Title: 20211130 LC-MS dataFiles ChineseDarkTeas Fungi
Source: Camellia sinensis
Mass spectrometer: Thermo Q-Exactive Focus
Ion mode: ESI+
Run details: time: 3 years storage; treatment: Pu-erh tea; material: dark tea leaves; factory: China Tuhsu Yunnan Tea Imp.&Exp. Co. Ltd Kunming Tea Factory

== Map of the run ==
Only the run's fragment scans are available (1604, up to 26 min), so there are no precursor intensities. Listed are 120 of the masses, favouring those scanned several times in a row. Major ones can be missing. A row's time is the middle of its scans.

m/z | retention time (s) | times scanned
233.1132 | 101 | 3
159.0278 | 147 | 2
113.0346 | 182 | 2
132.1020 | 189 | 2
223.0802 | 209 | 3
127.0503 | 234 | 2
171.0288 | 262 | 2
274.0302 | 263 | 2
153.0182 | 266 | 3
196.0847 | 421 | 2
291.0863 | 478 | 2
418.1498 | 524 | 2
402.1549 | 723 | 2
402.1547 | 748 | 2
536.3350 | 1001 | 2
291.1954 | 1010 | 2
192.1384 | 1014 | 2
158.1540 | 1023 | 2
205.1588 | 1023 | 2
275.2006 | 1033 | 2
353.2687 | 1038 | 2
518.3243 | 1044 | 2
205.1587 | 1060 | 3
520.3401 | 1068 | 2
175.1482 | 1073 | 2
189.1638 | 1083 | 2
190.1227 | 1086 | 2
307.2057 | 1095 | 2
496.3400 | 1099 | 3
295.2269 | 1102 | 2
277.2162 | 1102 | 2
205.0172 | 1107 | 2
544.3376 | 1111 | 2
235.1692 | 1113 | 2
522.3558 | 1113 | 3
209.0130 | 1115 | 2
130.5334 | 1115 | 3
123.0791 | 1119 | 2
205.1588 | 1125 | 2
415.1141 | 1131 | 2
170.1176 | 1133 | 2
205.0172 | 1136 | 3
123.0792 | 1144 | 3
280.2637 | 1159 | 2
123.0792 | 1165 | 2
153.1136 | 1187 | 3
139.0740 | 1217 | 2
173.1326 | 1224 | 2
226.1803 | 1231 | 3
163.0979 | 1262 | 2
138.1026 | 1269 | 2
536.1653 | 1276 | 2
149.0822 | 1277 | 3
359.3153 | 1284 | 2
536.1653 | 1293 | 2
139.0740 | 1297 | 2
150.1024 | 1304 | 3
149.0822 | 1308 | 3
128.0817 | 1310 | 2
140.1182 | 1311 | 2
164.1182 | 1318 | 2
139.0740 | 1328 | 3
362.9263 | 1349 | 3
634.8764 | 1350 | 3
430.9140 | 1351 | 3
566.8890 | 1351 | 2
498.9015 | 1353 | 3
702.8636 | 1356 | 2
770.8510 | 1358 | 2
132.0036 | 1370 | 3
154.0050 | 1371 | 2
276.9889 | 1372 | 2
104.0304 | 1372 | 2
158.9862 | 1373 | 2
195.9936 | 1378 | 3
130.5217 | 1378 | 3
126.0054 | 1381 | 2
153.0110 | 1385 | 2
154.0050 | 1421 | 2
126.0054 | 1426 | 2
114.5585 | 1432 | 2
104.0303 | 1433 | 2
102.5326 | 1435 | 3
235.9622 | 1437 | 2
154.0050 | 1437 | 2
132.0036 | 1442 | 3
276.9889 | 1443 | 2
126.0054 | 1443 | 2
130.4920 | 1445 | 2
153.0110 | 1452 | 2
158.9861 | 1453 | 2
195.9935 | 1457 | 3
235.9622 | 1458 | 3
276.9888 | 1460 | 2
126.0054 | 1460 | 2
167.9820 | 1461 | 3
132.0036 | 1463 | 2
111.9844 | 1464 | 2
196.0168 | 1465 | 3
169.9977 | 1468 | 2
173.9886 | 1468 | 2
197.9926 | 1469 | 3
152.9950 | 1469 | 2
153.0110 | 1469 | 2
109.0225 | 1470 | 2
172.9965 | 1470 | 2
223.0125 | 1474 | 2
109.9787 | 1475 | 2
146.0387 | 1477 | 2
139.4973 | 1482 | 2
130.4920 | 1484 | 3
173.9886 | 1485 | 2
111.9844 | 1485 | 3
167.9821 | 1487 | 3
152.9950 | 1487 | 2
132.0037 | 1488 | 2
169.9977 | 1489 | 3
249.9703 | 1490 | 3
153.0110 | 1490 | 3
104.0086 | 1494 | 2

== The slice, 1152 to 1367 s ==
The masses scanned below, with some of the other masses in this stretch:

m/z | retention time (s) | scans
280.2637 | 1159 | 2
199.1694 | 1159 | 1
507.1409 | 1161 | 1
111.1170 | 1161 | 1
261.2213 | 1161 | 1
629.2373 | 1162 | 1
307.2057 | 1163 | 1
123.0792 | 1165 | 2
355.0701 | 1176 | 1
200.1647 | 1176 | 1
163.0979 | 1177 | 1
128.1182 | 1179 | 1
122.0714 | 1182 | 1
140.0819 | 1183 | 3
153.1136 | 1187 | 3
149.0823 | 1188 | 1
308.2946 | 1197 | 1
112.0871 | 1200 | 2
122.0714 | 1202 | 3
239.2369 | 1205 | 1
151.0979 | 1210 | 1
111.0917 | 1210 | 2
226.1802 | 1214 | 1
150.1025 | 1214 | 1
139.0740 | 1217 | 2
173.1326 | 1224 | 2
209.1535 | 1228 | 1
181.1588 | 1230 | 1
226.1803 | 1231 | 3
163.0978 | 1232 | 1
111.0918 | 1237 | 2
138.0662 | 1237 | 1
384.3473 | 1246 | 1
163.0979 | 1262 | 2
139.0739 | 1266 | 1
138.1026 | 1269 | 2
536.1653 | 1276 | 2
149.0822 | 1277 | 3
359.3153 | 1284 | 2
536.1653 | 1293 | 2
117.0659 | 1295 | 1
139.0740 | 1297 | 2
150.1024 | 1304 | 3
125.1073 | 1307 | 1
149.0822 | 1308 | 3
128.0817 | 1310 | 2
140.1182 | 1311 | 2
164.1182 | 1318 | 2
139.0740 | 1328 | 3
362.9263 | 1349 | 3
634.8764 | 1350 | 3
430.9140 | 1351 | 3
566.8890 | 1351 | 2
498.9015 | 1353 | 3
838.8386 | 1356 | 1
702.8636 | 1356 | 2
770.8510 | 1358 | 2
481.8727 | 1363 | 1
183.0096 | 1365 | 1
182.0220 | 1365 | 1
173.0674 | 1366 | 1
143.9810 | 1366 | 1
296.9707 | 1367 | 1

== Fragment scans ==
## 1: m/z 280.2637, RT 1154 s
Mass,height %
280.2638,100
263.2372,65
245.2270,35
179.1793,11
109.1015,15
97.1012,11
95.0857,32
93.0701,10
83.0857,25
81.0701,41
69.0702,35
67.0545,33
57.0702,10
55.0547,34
Ion formula C18H34NO+; adduct and structure open. (p = 1.00).
Peaks:
- 55.0547 = C4H7+
- 57.0702 = C4H9+
- 67.0545 = C5H7+
- 69.0702 = C5H9+
- 81.0701 = C6H9+
- 83.0857 = C6H11+
- 93.0701 = C7H9+
- 95.0857 = C7H11+
- 97.1012 = C7H13+
- 109.1015 = C8H13+
- 179.1793 = C13H23+
- 245.2270 = C18H29+ (loss of H2O + NH3)
- 263.2372 = C18H31O+ (loss of NH3)
- 280.2638 = C18H34NO+ (precursor)

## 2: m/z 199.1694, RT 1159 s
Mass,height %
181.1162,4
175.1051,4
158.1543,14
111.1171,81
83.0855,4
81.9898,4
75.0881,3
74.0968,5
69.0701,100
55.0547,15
Ion formula C12H23O2+; adduct and structure open. (p = 1.00).
Candidates for C12H24O3 [M+H-H2O]+, with the chance of each:
- CC(C)C(=O)OCC(C)(C)C(O)C(C)C (16%)
- not listed (84%)
Peaks:
- 55.0547 = C4H7+
- 69.0701 = C5H9+
- 83.0855 = C6H11+
- 111.1171 = C8H15+ (loss of C4H8O2)

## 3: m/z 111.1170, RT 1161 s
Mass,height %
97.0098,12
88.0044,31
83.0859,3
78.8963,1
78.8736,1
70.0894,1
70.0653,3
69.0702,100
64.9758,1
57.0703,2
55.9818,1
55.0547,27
Ion formula C8H15+; adduct and structure open. (p = 0.99).
Peaks:
- 55.0547 = C4H7+ (loss of C4H8)
- 69.0702 = C5H9+ (loss of C3H6)

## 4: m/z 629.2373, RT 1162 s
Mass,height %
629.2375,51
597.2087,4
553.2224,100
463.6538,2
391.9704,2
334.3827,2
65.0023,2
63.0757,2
Formula candidates: C34H38NaO10+, score 0.08.

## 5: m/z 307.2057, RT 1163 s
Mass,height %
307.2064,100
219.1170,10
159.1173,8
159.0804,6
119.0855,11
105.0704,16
Ion formula probably C22H27O+. (p = 0.70).
Peaks:
- 105.0704 = C8H9+
- 119.0855 = C9H11+
- 159.0804 = C11H11O+
- 159.1173 = C12H15+
- 219.1170 = C17H15+ (loss of C5H12O)
- 307.2064 = C22H27O+ (precursor)

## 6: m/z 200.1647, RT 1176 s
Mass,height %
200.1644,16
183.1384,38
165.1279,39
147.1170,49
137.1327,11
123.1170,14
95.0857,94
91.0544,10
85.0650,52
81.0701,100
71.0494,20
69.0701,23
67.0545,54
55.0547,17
Ion formula C11H22NO2+; adduct and structure open. (p = 0.98).
Peaks:
- 55.0547 = C4H7+
- 67.0545 = C5H7+
- 69.0701 = C5H9+
- 71.0494 = C4H7O+
- 81.0701 = C6H9+
- 85.0650 = C5H9O+
- 91.0544 = C7H7+
- 95.0857 = C7H11+
- 123.1170 = C9H15+ (loss of C2H7NO2)
- 137.1327 = C10H17+ (loss of CH5NO2)
- 147.1170 = C11H15+ (loss of 2 H2O + NH3)
- 165.1279 = C11H17O+ (loss of H2O + NH3)
- 183.1384 = C11H19O2+ (loss of NH3)
- 200.1644 = C11H22NO2+ (precursor)

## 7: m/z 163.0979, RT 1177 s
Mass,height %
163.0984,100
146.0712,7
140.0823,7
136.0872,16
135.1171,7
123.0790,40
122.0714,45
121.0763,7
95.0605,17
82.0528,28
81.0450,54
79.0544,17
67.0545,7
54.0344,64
Ion formula C8H11N4+; adduct and structure open. (p = 1.00).
Peaks:
- 54.0344 = C3H4N+
- 67.0545 = C5H7+ (loss of C3H4N4)
- 79.0544 = C6H7+ (loss of C2H4N4)
- 81.0450 = C4H5N2+ (loss of C4H6N2)
- 95.0605 = C5H7N2+ (loss of C3H4N2)
- 121.0763 = C7H9N2+ (loss of CH2N2)
- 122.0714 = C6H8N3+ (loss of C2H3N)
- 123.0790 = C6H9N3+•
- 136.0872 = C7H10N3+ (loss of HCN)
- 146.0712 = C8H8N3+ (loss of NH3)
- 163.0984 = C8H11N4+ (precursor)

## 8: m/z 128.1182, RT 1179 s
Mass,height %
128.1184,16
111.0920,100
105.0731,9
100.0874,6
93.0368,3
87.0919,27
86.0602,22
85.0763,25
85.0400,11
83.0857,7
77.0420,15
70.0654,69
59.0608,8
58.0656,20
Ion C6H14N3+, likely [M+H]+ of C6H13N3; structure open. (p = 0.88).
Candidates for C6H13N3 [M+H]+, with the chance of each:
- 2-(2-methyl-4,5-dihydroimidazol-1-yl)ethanamine, CC1=NCCN1CCN (23%)
- (2-methyl-1,4,5,6-tetrahydropyrimidin-6-yl)methanamine, CC1=NCCC(CN)N1 (6%)
- 2,6-dimethyl-1,4,5,6-tetrahydropyrimidin-4-amine, CC1=NC(N)CC(C)N1 (4%)
- not listed (67%)
Peaks:
- 58.0656 = C3H8N+ (loss of C3H6N2)
- 59.0608 = C2H7N2+ (loss of C4H7N)
- 70.0654 = C4H8N+ (loss of C2H6N2)
- 85.0763 = C4H9N2+ (loss of C2H5N)
- 87.0919 = C4H11N2+ (loss of C2H3N)
- 100.0874 = C4H10N3+ (loss of C2H4)
- 111.0920 = C6H11N2+ (loss of NH3)
- 128.1184 = C6H14N3+ (precursor)

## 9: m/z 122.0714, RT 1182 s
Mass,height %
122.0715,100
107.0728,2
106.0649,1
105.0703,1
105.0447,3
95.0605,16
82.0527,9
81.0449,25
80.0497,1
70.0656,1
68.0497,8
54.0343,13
Ion formula C6H8N3+; adduct and structure open. (p = 1.00).
Peaks:
- 54.0343 = C3H4N+ (loss of C3H4N2)
- 68.0497 = C4H6N+ (loss of C2H2N2)
- 80.0497 = C5H6N+ (loss of CH2N2)
- 81.0449 = C4H5N2+ (loss of C2H3N)
- 95.0605 = C5H7N2+ (loss of HCN)
- 105.0447 = C6H5N2+ (loss of NH3)
- 122.0715 = C6H8N3+ (precursor)

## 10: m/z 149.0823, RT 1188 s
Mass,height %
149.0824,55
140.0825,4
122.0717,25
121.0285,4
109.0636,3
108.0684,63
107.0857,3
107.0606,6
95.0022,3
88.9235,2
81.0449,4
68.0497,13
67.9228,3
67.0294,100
Ion formula C7H9N4+; adduct and structure open. (p = 1.00).
Peaks:
- 67.0294 = C3H3N2+ (loss of C4H6N2)
- 68.0497 = C4H6N+ (loss of C3H3N3)
- 107.0606 = C6H7N2+ (loss of CH2N2)
- 108.0684 = C6H8N2+•
- 122.0717 = C6H8N3+ (loss of HCN)
- 149.0824 = C7H9N4+ (precursor)

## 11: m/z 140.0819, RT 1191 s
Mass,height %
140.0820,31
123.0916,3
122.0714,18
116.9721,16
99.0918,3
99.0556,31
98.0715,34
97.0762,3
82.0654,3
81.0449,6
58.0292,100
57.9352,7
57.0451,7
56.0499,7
Ion formula C6H10N3O+; adduct and structure open. (p = 1.00).
Peaks:
- 56.0499 = C3H6N+ (loss of C3H4N2O)
- 57.0451 = C2H5N2+ (loss of C4H5NO)
- 58.0292 = C2H4NO+ (loss of C4H6N2)
- 81.0449 = C4H5N2+ (loss of C2H5NO)
- 98.0715 = C4H8N3+ (loss of C2H2O)
- 99.0556 = C4H7N2O+ (loss of C2H3N)
- 122.0714 = C6H8N3+ (loss of H2O)
- 140.0820 = C6H10N3O+ (precursor)

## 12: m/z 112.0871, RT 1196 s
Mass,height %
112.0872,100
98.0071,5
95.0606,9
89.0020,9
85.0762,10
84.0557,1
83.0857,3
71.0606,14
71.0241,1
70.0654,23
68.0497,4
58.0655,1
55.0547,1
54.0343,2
Ion formula C5H10N3+; adduct and structure open. (p = 1.00).
Peaks:
- 54.0343 = C3H4N+ (loss of C2H6N2)
- 55.0547 = C4H7+ (loss of CH3N3)
- 58.0655 = C3H8N+ (loss of C2H2N2)
- 68.0497 = C4H6N+ (loss of CH4N2)
- 70.0654 = C4H8N+ (loss of CH2N2)
- 71.0606 = C3H7N2+ (loss of C2H3N)
- 84.0557 = C3H6N3+ (loss of C2H4)
- 85.0762 = C4H9N2+ (loss of HCN)
- 95.0606 = C5H7N2+ (loss of NH3)
- 112.0872 = C5H10N3+ (precursor)

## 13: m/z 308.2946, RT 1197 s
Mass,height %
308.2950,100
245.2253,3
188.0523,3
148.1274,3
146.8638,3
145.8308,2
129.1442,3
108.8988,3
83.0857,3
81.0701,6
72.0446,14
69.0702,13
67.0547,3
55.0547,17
Ion formula C20H38NO+; adduct and structure open. (p = 0.99).
Peaks:
- 55.0547 = C4H7+
- 67.0547 = C5H7+
- 69.0702 = C5H9+
- 72.0446 = C3H6NO+
- 81.0701 = C6H9+
- 83.0857 = C6H11+
- 308.2950 = C20H38NO+ (precursor)

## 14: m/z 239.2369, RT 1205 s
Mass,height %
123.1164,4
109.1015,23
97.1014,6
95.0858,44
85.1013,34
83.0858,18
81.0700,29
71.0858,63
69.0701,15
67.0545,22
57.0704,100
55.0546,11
Ion formula C16H31O+; adduct and structure open. (p = 1.00). Likely class: Fatty Acyls.
Peaks:
- 55.0546 = C4H7+
- 57.0704 = C4H9+
- 67.0545 = C5H7+
- 69.0701 = C5H9+
- 71.0858 = C5H11+
- 81.0700 = C6H9+
- 83.0858 = C6H11+
- 85.1013 = C6H13+
- 95.0858 = C7H11+
- 97.1014 = C7H13+
- 109.1015 = C8H13+
- 123.1164 = C9H15+

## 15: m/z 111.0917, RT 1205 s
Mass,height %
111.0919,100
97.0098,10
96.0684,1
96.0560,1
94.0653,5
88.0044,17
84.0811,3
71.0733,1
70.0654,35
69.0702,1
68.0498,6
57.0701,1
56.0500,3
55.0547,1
Ion formula C6H11N2+; adduct and structure open. (p = 1.00).
Peaks:
- 56.0500 = C3H6N+ (loss of C3H5N)
- 68.0498 = C4H6N+ (loss of C2H5N)
- 70.0654 = C4H8N+ (loss of C2H3N)
- 84.0811 = C5H10N+ (loss of HCN)
- 94.0653 = C6H8N+ (loss of NH3)
- 111.0919 = C6H11N2+ (precursor)

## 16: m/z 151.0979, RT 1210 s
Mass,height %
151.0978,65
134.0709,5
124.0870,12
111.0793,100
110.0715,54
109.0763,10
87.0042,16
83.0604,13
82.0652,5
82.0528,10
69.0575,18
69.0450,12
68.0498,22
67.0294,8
Ion formula C7H11N4+; adduct and structure open. (p = 0.99).
Peaks:
- 67.0294 = C3H3N2+ (loss of C4H8N2)
- 68.0498 = C4H6N+ (loss of C3H5N3)
- 69.0450 = C3H5N2+ (loss of C4H6N2)
- 82.0652 = C5H8N+ (loss of C2H3N3)
- 83.0604 = C4H7N2+ (loss of C3H4N2)
- 109.0763 = C6H9N2+ (loss of CH2N2)
- 110.0715 = C5H8N3+ (loss of C2H3N)
- 124.0870 = C6H10N3+ (loss of HCN)
- 134.0709 = C7H8N3+ (loss of NH3)
- 151.0978 = C7H11N4+ (precursor)

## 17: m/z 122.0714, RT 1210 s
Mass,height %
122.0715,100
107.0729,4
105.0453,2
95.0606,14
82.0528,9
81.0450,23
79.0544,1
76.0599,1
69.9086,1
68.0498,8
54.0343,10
Ion formula C6H8N3+; adduct and structure open. (p = 1.00).
Peaks:
- 54.0343 = C3H4N+ (loss of C3H4N2)
- 68.0498 = C4H6N+ (loss of C2H2N2)
- 81.0450 = C4H5N2+ (loss of C2H3N)
- 95.0606 = C5H7N2+ (loss of HCN)
- 105.0453 = C6H5N2+ (loss of NH3)
- 122.0715 = C6H8N3+ (precursor)

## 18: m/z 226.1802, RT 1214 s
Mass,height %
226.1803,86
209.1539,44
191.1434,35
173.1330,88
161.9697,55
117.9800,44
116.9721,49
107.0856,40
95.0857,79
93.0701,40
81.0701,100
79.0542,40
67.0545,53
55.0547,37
Ion formula C13H24NO2+; adduct and structure open. (p = 1.00).
Peaks:
- 55.0547 = C4H7+
- 67.0545 = C5H7+
- 79.0542 = C6H7+
- 81.0701 = C6H9+
- 93.0701 = C7H9+
- 95.0857 = C7H11+
- 107.0856 = C8H11+
- 173.1330 = C13H17+ (loss of 2 H2O + NH3)
- 191.1434 = C13H19O+ (loss of H2O + NH3)
- 209.1539 = C13H21O2+ (loss of NH3)
- 226.1803 = C13H24NO2+ (precursor)

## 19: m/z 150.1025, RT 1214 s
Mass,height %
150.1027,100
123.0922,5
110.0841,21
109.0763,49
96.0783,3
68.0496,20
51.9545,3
Ion formula C8H12N3+; adduct and structure open. (p = 1.00).
Peaks:
- 68.0496 = C4H6N+ (loss of C4H6N2)
- 109.0763 = C6H9N2+ (loss of C2H3N)
- 123.0922 = C7H11N2+ (loss of HCN)
- 150.1027 = C8H12N3+ (precursor)

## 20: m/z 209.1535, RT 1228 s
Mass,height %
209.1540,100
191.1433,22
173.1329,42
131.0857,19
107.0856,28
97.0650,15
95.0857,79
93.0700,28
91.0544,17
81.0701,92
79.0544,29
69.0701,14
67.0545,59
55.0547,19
Ion formula C13H21O2+; adduct and structure open. (p = 1.00).
Peaks:
- 55.0547 = C4H7+
- 67.0545 = C5H7+
- 69.0701 = C5H9+
- 79.0544 = C6H7+
- 81.0701 = C6H9+
- 91.0544 = C7H7+
- 93.0700 = C7H9+
- 95.0857 = C7H11+
- 97.0650 = C6H9O+
- 107.0856 = C8H11+
- 131.0857 = C10H11+
- 173.1329 = C13H17+ (loss of 2 H2O)
- 191.1433 = C13H19O+ (loss of H2O)
- 209.1540 = C13H21O2+ (precursor)

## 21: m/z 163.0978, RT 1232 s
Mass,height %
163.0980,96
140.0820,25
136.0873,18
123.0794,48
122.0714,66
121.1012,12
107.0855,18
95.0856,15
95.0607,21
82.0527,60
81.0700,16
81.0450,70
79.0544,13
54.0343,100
Ion formula C8H11N4+; adduct and structure open. (p = 1.00).
Peaks:
- 54.0343 = C3H4N+
- 79.0544 = C6H7+ (loss of C2H4N4)
- 81.0450 = C4H5N2+ (loss of C4H6N2)
- 81.0700 = C6H9+ (loss of C2H2N4)
- 95.0607 = C5H7N2+ (loss of C3H4N2)
- 122.0714 = C6H8N3+ (loss of C2H3N)
- 123.0794 = C6H9N3+•
- 136.0873 = C7H10N3+ (loss of HCN)
- 163.0980 = C8H11N4+ (precursor)

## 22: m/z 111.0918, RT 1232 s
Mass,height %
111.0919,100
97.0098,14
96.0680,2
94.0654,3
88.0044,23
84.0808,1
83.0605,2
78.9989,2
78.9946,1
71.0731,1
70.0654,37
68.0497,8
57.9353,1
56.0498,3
Ion formula C6H11N2+; adduct and structure open. (p = 1.00).
Peaks:
- 56.0498 = C3H6N+ (loss of C3H5N)
- 68.0497 = C4H6N+ (loss of C2H5N)
- 70.0654 = C4H8N+ (loss of C2H3N)
- 83.0605 = C4H7N2+ (loss of C2H4)
- 94.0654 = C6H8N+ (loss of NH3)
- 111.0919 = C6H11N2+ (precursor)

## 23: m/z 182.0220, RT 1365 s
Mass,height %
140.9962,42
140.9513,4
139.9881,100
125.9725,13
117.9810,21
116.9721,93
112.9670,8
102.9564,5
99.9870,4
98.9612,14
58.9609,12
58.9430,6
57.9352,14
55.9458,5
Likely inorganic or metal-containing ion. (p = 0.80)

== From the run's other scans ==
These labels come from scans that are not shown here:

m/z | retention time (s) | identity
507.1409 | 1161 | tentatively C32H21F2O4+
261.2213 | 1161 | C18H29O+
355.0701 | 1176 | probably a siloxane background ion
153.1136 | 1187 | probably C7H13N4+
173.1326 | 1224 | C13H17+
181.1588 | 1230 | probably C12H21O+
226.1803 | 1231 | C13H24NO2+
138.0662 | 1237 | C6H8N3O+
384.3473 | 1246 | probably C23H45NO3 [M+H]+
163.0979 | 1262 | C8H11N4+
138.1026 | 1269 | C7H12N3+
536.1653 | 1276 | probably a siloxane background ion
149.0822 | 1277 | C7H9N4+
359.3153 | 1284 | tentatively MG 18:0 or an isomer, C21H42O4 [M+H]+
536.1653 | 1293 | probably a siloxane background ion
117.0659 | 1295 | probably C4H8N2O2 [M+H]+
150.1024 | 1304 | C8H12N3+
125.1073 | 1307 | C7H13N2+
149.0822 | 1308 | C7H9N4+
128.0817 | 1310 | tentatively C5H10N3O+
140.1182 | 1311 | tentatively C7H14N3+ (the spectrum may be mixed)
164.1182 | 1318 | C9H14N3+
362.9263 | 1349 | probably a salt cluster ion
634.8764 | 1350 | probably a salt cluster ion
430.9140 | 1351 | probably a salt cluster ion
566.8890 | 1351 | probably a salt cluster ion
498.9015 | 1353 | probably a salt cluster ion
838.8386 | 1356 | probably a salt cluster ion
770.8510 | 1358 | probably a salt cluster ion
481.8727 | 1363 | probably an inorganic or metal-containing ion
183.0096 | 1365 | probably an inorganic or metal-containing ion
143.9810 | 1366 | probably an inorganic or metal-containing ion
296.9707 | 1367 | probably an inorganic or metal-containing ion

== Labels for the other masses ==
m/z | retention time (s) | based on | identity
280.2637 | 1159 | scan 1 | C18H34NO+
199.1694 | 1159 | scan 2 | C12H23O2+
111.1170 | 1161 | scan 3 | C8H15+
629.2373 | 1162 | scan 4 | unlabelled
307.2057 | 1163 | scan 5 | tentatively C22H27O+
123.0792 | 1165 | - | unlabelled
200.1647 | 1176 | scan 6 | C11H22NO2+
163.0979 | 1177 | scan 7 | C8H11N4+
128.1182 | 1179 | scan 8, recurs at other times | probably C6H13N3 [M+H]+ (perhaps background, or a peak's tail)
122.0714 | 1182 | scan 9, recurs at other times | C6H8N3+ (perhaps background, or a peak's tail)
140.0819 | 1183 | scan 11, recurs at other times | C6H10N3O+ (perhaps background, or a peak's tail)
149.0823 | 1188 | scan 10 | C7H9N4+
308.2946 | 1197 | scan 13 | C20H38NO+
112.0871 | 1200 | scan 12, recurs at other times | C5H10N3+ (perhaps background, or a peak's tail)
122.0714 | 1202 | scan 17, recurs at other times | C6H8N3+ (perhaps background, or a peak's tail)
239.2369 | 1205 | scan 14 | C16H31O+
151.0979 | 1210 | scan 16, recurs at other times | C7H11N4+ (perhaps background, or a peak's tail)
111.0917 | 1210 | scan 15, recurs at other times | C6H11N2+ (perhaps background, or a peak's tail)
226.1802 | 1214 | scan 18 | C13H24NO2+
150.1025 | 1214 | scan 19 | C8H12N3+
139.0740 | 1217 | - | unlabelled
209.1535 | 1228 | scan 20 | C13H21O2+
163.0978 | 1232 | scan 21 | C8H11N4+
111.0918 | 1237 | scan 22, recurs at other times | C6H11N2+ (perhaps background, or a peak's tail)
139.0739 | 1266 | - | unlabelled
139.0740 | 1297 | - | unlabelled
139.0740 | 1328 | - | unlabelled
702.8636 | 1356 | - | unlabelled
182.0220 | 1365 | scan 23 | probably an inorganic or metal-containing ion
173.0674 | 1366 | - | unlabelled